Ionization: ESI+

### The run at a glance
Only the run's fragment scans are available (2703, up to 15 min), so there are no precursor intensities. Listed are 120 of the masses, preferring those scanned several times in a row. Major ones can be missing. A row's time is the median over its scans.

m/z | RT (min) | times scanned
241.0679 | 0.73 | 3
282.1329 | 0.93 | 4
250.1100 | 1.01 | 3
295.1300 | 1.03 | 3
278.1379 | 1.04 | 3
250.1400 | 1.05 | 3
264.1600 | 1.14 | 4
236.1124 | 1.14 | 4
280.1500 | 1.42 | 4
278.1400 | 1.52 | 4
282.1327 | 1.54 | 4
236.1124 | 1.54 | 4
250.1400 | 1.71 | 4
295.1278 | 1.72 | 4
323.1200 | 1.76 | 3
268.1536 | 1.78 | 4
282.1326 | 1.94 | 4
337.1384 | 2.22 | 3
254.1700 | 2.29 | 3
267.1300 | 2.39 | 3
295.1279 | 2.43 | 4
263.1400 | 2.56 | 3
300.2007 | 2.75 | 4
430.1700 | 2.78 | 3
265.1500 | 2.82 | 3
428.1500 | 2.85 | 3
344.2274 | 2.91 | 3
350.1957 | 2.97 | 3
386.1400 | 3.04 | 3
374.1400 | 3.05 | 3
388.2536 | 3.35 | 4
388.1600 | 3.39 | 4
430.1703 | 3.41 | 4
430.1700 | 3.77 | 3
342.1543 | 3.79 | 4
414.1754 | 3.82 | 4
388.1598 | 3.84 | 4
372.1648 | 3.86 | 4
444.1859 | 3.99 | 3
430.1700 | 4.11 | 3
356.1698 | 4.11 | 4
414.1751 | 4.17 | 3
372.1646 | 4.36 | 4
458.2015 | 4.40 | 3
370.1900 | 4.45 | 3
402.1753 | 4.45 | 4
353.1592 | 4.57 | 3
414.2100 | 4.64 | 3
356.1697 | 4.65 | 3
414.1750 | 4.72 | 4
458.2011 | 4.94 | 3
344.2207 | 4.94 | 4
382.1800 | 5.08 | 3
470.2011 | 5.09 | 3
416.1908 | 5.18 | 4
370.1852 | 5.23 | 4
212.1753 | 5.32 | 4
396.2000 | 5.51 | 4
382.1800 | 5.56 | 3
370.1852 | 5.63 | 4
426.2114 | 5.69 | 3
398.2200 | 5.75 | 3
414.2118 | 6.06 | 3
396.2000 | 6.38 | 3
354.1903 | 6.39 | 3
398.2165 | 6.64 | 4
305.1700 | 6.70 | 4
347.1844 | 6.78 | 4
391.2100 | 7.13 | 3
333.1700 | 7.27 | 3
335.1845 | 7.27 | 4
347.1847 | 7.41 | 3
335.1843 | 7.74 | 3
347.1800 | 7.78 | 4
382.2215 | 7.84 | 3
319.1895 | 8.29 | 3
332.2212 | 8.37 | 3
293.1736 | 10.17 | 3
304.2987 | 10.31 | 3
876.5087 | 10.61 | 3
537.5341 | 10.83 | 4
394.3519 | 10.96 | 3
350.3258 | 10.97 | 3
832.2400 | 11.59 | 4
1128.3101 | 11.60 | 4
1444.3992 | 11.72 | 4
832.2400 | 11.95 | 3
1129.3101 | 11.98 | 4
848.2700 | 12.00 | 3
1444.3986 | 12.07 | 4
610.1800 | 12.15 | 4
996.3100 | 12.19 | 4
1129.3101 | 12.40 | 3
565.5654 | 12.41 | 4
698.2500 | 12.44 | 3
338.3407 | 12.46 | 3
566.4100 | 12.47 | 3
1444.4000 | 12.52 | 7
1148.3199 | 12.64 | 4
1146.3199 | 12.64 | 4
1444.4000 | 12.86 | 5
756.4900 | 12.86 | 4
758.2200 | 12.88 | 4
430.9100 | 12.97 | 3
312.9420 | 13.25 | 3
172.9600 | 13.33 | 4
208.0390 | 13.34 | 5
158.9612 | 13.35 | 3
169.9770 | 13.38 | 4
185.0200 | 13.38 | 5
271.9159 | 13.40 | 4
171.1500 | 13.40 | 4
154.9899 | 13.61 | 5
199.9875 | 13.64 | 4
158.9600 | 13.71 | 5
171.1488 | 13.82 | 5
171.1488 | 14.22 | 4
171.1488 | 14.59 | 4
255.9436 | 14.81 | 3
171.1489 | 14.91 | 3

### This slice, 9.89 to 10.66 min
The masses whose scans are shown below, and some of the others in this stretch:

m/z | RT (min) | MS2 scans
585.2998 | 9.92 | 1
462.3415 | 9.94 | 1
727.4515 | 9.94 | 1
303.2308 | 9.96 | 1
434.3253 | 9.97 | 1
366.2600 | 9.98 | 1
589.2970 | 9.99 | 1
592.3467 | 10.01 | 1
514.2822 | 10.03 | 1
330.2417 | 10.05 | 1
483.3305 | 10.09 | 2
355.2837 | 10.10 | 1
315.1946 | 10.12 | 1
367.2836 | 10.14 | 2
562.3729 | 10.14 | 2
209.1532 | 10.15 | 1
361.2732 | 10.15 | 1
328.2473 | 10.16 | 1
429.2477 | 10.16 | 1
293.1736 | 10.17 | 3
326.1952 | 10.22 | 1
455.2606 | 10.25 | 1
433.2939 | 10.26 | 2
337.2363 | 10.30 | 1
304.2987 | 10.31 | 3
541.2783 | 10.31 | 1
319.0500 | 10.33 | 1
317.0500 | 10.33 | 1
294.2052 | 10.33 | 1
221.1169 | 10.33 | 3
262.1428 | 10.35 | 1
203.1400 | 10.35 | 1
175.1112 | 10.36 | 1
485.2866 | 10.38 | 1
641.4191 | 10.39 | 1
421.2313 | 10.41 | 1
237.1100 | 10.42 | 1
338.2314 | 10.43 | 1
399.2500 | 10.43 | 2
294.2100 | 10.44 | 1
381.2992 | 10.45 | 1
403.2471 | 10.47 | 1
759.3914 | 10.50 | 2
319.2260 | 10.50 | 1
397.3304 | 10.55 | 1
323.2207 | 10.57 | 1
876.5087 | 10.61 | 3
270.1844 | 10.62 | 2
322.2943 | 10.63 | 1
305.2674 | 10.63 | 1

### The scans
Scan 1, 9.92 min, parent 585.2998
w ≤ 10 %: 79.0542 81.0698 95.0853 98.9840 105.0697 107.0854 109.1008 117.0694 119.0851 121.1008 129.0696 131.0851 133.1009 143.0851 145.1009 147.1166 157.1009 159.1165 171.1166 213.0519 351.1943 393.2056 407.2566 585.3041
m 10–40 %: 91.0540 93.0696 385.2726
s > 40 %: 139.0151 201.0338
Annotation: Small ions: 131.0851 C10H11+, 119.0851 C9H11+, 107.0854 C8H11+, 105.0697 C8H9+, 95.0853 C7H11+, 93.0696 C7H9+, 91.0540 C7H7+, 81.0698 C6H9+, 79.0542 C6H7+.

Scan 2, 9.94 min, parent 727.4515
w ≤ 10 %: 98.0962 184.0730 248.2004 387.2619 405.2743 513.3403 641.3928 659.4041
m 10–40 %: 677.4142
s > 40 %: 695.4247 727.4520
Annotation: Neutral losses: CH4O to 695.4247. Ranked ion formulas (unconfirmed): C41H63N2O9+, score 0.29.

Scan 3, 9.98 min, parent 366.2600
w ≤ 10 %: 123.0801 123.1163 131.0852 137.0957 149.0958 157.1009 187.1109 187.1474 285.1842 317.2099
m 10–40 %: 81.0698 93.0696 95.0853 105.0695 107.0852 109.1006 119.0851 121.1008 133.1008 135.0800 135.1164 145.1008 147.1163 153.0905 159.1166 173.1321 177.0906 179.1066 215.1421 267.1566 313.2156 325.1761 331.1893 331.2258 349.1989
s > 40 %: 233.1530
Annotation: Small ions: 159.1166 C12H15+, 157.1009 C12H13+, 149.0958 C10H13O+, 147.1163 C11H15+, 137.0957 C9H13O+, 135.1164 C10H15+, 135.0800 C9H11O+, 131.0852 C10H11+, 123.1163 C9H15+, 123.0801 C8H11O+, 119.0851 C9H11+, 109.1006 C8H13+, 107.0852 C8H11+, 105.0695 C8H9+, 95.0853 C7H11+, 93.0696 C7H9+, 81.0698 C6H9+. Ranked ion formulas (unconfirmed): C16H36N3O6+, score 0.29.

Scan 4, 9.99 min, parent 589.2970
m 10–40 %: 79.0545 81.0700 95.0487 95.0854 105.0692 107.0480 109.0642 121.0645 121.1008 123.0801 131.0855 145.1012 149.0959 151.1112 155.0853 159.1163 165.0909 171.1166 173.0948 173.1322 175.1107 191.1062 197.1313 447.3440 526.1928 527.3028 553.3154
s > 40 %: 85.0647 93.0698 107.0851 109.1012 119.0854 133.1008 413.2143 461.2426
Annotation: Likely formula C30H46O10 ([M+Na]+, ion C30H46NaO10+). Another ion of the same compound would help confirm this. Confidence 0.81.
Peak formulas, by exact mass:
  79.0545: C6H7+
  81.0700: C6H9+
  85.0647: C5H9O+
  93.0698: C7H9+
  95.0487: C6H7O+
  95.0854: C7H11+
  105.0692: C8H9+
  107.0480: C7H7O+
  107.0851: C8H11+
  109.0642: C7H9O+
  109.1012: C8H13+
  119.0854: C9H11+
  121.0645: C8H9O+
  123.0801: C8H11O+
  131.0855: C10H11+
  149.0959: C10H13O+
  151.1112: C10H15O+
  155.0853: C12H11+
  159.1163: C12H15+
  165.0909: C10H13O2+
  171.1166: C13H15+
  173.0948: C12H13O+
  173.1322: C13H17+
  175.1107: C12H15O+
  191.1062: C12H15O2+
  197.1313: C15H17+

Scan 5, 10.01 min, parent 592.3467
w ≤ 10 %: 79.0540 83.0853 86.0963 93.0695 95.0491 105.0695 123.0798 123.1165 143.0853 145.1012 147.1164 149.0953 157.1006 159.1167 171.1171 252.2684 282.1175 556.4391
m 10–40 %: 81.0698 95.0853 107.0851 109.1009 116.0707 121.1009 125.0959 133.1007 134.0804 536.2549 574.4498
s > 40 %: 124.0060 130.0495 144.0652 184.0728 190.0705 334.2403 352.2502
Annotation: Small ions: 159.1167 C12H15+, 157.1006 C12H13+, 147.1164 C11H15+, 144.0652 C6H10NO3+, 143.0853 C11H11+, 134.0804 C5H12NO3+, 130.0495 C5H8NO3+, 125.0959 C8H13O+, 123.1165 C9H15+, 123.0798 C8H11O+, 116.0707 C5H10NO2+, 109.1009 C8H13+, 107.0851 C8H11+, 105.0695 C8H9+, 95.0853 C7H11+, 95.0491 C6H7O+, 93.0695 C7H9+, 86.0963 C5H12N+, 83.0853 C6H11+, 81.0698 C6H9+, 79.0540 C6H7+.

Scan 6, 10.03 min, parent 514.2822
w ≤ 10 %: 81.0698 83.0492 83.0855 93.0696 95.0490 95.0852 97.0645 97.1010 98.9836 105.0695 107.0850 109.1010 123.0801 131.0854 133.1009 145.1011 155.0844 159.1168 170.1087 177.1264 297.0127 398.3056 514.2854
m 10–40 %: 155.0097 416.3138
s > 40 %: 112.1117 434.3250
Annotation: Neutral losses: SO3 to 434.3250. Small ions: 112.1117 C7H14N+, 107.0850 C8H11+, 95.0852 C7H11+, 93.0696 C7H9+.

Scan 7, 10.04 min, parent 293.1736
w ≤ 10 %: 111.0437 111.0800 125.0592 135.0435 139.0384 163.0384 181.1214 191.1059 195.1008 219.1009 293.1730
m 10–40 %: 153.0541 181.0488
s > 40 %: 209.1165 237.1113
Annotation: Likely formula C17H24O4 ([M+H]+, ion C17H25O4+). Confidence 0.84.
Peak formulas, by exact mass:
  111.0437: C6H7O2+
  153.0541: C8H9O3+
  163.0384: C9H7O3+
  181.0488: C9H9O4+
  191.1059: C12H15O2+
  195.1008: C11H15O3+
  209.1165: C12H17O3+
  219.1009: C13H15O3+
  237.1113: C13H17O4+
  293.1730: C17H25O4+ (precursor)

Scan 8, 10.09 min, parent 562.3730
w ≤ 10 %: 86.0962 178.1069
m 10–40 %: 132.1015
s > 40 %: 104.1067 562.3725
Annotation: [M+H]+ of C32H51NO7; a weak lead is LDGCC 22:6, CCC=CCC=CCC=CCC=CCC=CCC=CCCC(=O)OCC(O)COC(OCC[N+](C)(C)C)C(=O)[O-] or something close to it. Confidence 0.66. Likely class: Glycerolipids.
Peak formulas, by exact mass:
  86.0962: C5H12N+
  104.1067: C5H14NO+
  132.1015: C6H14NO2+
  178.1069: C7H16NO4+
  562.3725: C32H52NO7+ (precursor)

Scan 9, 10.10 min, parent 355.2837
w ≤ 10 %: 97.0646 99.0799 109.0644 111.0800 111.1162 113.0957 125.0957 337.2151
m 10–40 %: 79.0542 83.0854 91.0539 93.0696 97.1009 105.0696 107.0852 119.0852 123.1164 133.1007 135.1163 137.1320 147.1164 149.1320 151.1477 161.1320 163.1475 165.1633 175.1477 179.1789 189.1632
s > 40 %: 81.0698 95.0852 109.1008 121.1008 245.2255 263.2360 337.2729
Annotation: Likely formula C21H38O4 ([M+H]+, ion C21H39O4+). Confidence 0.95.
Peak formulas, by exact mass:
  79.0542: C6H7+
  81.0698: C6H9+
  83.0854: C6H11+
  91.0539: C7H7+
  93.0696: C7H9+
  95.0852: C7H11+
  97.0646: C6H9O+
  97.1009: C7H13+
  99.0799: C6H11O+
  105.0696: C8H9+
  107.0852: C8H11+
  109.0644: C7H9O+
  109.1008: C8H13+
  111.0800: C7H11O+
  111.1162: C8H15+
  113.0957: C7H13O+
  119.0852: C9H11+
  123.1164: C9H15+
  125.0957: C8H13O+
  135.1163: C10H15+
  137.1320: C10H17+
  147.1164: C11H15+
  149.1320: C11H17+
  151.1477: C11H19+
  161.1320: C12H17+
  163.1475: C12H19+
  165.1633: C12H21+
  175.1477: C13H19+
  179.1789: C13H23+
  189.1632: C14H21+
  245.2255: C18H29+
  263.2360: C18H31O+
  337.2729: C21H37O3+

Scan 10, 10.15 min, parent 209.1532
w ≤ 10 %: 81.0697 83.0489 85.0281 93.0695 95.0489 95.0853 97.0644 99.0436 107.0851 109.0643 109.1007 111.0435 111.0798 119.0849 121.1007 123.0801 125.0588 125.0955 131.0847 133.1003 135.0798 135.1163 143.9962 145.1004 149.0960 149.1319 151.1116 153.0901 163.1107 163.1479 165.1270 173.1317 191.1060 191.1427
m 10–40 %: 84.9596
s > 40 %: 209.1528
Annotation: The ion is C13H21O2+. Confidence 1.00.
Peak formulas, by exact mass:
  81.0697: C6H9+
  83.0489: C5H7O+
  85.0281: C4H5O2+
  93.0695: C7H9+
  95.0489: C6H7O+
  95.0853: C7H11+
  97.0644: C6H9O+
  99.0436: C5H7O2+
  107.0851: C8H11+
  109.0643: C7H9O+
  109.1007: C8H13+
  111.0435: C6H7O2+
  111.0798: C7H11O+
  119.0849: C9H11+
  123.0801: C8H11O+
  125.0588: C7H9O2+
  125.0955: C8H13O+
  131.0847: C10H11+
  135.0798: C9H11O+
  135.1163: C10H15+
  149.0960: C10H13O+
  149.1319: C11H17+
  151.1116: C10H15O+
  153.0901: C9H13O2+
  163.1107: C11H15O+
  163.1479: C12H19+
  165.1270: C11H17O+
  173.1317: C13H17+
  191.1427: C13H19O+
  209.1528: C13H21O2+ (precursor)

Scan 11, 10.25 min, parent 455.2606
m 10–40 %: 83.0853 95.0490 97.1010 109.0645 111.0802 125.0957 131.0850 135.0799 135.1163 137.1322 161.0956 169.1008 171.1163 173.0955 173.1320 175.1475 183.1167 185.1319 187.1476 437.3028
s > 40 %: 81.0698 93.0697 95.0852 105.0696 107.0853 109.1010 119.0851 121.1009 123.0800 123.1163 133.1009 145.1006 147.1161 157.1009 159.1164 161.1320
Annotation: Likely formula C22H40O8 ([M+Na]+, ion C22H40NaO8+). This scan alone may not settle the call. Confidence 0.90.
Peak formulas, by exact mass:
  81.0698: C6H9+
  83.0853: C6H11+
  93.0697: C7H9+
  95.0490: C6H7O+
  95.0852: C7H11+
  97.1010: C7H13+
  105.0696: C8H9+
  107.0853: C8H11+
  109.0645: C7H9O+
  109.1010: C8H13+
  111.0802: C7H11O+
  119.0851: C9H11+
  123.0800: C8H11O+
  123.1163: C9H15+
  125.0957: C8H13O+
  131.0850: C10H11+
  135.0799: C9H11O+
  135.1163: C10H15+
  137.1322: C10H17+
  147.1161: C11H15+
  157.1009: C12H13+
  159.1164: C12H15+
  161.0956: C11H13O+
  161.1320: C12H17+
  169.1008: C13H13+
  171.1163: C13H15+
  173.0955: C12H13O+
  173.1320: C13H17+
  175.1475: C13H19+
  183.1167: C14H15+
  185.1319: C14H17+
  187.1476: C14H19+

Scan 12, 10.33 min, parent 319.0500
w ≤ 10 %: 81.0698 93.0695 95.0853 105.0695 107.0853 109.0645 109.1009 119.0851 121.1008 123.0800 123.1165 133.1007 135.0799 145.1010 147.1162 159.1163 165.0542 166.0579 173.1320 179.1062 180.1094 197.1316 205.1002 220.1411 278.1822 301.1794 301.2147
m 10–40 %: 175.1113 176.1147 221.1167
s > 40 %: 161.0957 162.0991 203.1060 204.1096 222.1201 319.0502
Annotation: Small ions: 109.1009 C8H13+, 107.0853 C8H11+, 95.0853 C7H11+, 81.0698 C6H9+.

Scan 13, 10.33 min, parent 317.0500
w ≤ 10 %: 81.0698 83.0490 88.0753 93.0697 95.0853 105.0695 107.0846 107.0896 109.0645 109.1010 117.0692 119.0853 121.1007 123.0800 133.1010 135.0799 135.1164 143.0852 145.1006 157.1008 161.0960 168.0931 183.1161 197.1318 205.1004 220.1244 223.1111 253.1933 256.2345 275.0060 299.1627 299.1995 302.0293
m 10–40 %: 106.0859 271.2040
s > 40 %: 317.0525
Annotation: Small ions: 109.1010 C8H13+, 109.0645 C7H9O+, 106.0859 C4H12NO2+, 105.0695 C8H9+, 95.0853 C7H11+, 93.0697 C7H9+, 88.0753 C4H10NO+, 83.0490 C5H7O+, 81.0698 C6H9+.

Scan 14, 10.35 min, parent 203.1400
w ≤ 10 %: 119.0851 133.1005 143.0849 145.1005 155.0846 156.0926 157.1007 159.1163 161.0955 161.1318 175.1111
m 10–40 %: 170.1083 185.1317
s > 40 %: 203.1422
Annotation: Likely formula C14H18O ([M+H]+, ion C14H19O+). Confidence 0.73.
Peak formulas, by exact mass:
  119.0851: C9H11+
  157.1007: C12H13+
  161.0955: C11H13O+
  161.1318: C12H17+
  170.1083: C13H14+•
  175.1111: C12H15O+
  185.1317: C14H17+
  203.1422: C14H19O+ (precursor)

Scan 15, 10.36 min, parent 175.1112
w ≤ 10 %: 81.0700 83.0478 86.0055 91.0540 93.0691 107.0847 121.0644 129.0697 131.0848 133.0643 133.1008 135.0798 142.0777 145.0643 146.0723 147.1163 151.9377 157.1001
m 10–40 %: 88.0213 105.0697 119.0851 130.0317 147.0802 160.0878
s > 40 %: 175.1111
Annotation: The ion is C12H15O+. Confidence 0.99.
Peak formulas, by exact mass:
  81.0700: C6H9+
  91.0540: C7H7+
  93.0691: C7H9+
  105.0697: C8H9+
  107.0847: C8H11+
  119.0851: C9H11+
  121.0644: C8H9O+
  129.0697: C10H9+
  131.0848: C10H11+
  133.0643: C9H9O+
  135.0798: C9H11O+
  142.0777: C11H10+•
  145.0643: C10H9O+
  146.0723: C10H10O+•
  147.0802: C10H11O+
  147.1163: C11H15+
  157.1001: C12H13+
  160.0878: C11H12O+•
  175.1111: C12H15O+ (precursor)

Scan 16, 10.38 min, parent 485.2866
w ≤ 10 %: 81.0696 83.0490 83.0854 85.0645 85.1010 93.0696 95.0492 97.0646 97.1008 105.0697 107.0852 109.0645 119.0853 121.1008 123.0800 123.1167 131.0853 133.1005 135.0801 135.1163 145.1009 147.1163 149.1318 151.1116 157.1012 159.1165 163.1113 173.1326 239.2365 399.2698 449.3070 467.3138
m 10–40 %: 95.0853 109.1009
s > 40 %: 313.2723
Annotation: Likely the lipid LPG 16:0 (C22H45O9P, [M+H]+). Confidence 0.83.
Peak formulas, by exact mass:
  81.0696: C6H9+
  83.0854: C6H11+
  85.0645: C5H9O+
  85.1010: C6H13+
  93.0696: C7H9+
  95.0853: C7H11+
  105.0697: C8H9+
  107.0852: C8H11+
  109.0645: C7H9O+
  109.1009: C8H13+
  119.0853: C9H11+
  123.0800: C8H11O+
  123.1167: C9H15+
  147.1163: C11H15+
  159.1165: C12H15+
  313.2723: C19H37O3+

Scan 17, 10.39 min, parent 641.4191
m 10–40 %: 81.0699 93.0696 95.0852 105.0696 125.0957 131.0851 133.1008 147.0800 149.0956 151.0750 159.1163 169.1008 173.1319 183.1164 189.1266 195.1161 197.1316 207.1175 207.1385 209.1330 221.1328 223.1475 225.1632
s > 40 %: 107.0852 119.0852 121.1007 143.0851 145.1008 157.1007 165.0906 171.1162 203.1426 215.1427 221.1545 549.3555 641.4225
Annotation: Small ions: 173.1319 C13H17+, 171.1162 C13H15+, 169.1008 C13H13+, 159.1163 C12H15+, 157.1007 C12H13+, 149.0956 C10H13O+, 143.0851 C11H11+, 131.0851 C10H11+, 125.0957 C8H13O+, 119.0852 C9H11+, 107.0852 C8H11+, 105.0696 C8H9+, 95.0852 C7H11+, 93.0696 C7H9+, 81.0699 C6H9+.

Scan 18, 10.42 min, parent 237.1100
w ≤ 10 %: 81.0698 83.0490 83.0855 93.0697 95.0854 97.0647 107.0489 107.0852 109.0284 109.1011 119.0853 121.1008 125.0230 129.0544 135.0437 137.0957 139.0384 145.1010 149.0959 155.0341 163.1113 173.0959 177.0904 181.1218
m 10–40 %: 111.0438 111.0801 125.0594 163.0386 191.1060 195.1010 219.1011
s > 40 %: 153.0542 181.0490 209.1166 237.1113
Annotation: Small ions: 163.1113 C11H15O+, 153.0542 C8H9O3+, 149.0959 C10H13O+, 139.0384 C7H7O3+, 125.0594 C7H9O2+, 125.0230 C6H5O3+, 111.0801 C7H11O+, 111.0438 C6H7O2+, 83.0490 C5H7O+.

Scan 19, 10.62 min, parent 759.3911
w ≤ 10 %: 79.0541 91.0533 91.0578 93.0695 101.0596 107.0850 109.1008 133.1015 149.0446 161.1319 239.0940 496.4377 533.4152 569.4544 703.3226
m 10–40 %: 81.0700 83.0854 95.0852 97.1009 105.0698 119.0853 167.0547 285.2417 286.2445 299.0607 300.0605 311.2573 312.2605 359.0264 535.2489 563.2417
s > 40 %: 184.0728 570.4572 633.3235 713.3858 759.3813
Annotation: Neutral losses: CH2O2 to 713.3858. Small ions: 161.1319 C12H17+, 119.0853 C9H11+, 109.1008 C8H13+, 107.0850 C8H11+, 105.0698 C8H9+, 101.0596 C5H9O2+, 97.1009 C7H13+, 95.0852 C7H11+, 93.0695 C7H9+, 83.0854 C6H11+, 81.0700 C6H9+, 79.0541 C6H7+.

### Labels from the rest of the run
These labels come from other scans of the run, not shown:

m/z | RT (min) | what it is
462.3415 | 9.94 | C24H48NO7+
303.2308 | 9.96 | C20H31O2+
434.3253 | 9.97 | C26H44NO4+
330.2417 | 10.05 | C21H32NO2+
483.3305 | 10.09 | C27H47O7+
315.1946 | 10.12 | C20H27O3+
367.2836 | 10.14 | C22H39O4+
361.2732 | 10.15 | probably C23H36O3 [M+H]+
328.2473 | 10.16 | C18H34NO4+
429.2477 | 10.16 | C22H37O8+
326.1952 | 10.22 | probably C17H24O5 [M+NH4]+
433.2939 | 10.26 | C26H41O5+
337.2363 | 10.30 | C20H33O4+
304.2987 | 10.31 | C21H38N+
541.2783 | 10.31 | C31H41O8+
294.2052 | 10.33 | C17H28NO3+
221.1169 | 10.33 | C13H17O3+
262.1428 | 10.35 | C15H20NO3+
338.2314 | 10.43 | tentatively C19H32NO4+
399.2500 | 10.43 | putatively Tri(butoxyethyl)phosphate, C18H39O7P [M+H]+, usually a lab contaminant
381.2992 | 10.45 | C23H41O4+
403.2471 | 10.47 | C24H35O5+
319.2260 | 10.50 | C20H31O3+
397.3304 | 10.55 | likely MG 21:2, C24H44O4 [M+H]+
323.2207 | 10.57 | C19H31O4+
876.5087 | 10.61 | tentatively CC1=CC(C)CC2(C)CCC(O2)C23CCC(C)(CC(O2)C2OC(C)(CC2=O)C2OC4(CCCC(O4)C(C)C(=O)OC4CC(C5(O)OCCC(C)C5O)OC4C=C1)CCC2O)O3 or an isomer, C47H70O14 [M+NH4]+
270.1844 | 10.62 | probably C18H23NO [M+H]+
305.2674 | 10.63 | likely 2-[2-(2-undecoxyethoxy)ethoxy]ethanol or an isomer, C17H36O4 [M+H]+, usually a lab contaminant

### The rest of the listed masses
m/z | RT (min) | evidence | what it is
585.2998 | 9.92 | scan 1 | not assigned
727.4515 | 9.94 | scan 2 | not assigned
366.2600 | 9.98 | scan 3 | not assigned
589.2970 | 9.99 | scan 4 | probably C30H46O10 [M+Na]+
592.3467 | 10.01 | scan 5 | not assigned
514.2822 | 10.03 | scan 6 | not assigned
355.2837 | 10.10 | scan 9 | probably C21H38O4 [M+H]+
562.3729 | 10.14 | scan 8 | tentatively LDGCC 22:6 or an isomer, C32H51NO7 [M+H]+
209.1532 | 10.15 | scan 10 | C13H21O2+
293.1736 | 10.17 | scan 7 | probably C17H24O4 [M+H]+
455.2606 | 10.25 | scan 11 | probably C22H40O8 [M+Na]+
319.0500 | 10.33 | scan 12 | not assigned
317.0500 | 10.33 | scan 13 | not assigned
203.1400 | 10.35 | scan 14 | probably C14H18O [M+H]+
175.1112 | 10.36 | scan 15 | C12H15O+
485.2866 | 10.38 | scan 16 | likely LPG 16:0, C22H45O9P [M+H]+
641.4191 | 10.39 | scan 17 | not assigned
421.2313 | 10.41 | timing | probably [M+Na]+ of the molecule that gives 399.2500 (putatively Tri(butoxyethyl)phosphate), usually a lab contaminant
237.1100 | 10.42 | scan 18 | not assigned
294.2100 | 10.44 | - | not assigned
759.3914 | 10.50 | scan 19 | not assigned
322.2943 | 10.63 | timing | probably [M+NH4]+ of the molecule that gives 305.2674 (likely 2-[2-(2-undecoxyethoxy)ethoxy]ethanol or an isomer), usually a lab contaminant

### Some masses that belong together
- At 10.43 min, 2 masses probably come from one molecule, putatively Tri(butoxyethyl)phosphate (C18H39O7P), usually a lab contaminant: 399.2500 [M+H]+ and 421.2313 [M+Na]+.
- At 10.63 min, 2 masses probably come from one molecule, likely 2-[2-(2-undecoxyethoxy)ethoxy]ethanol or an isomer (C17H36O4), usually a lab contaminant: 305.2674 [M+H]+ and 322.2943 [M+NH4]+.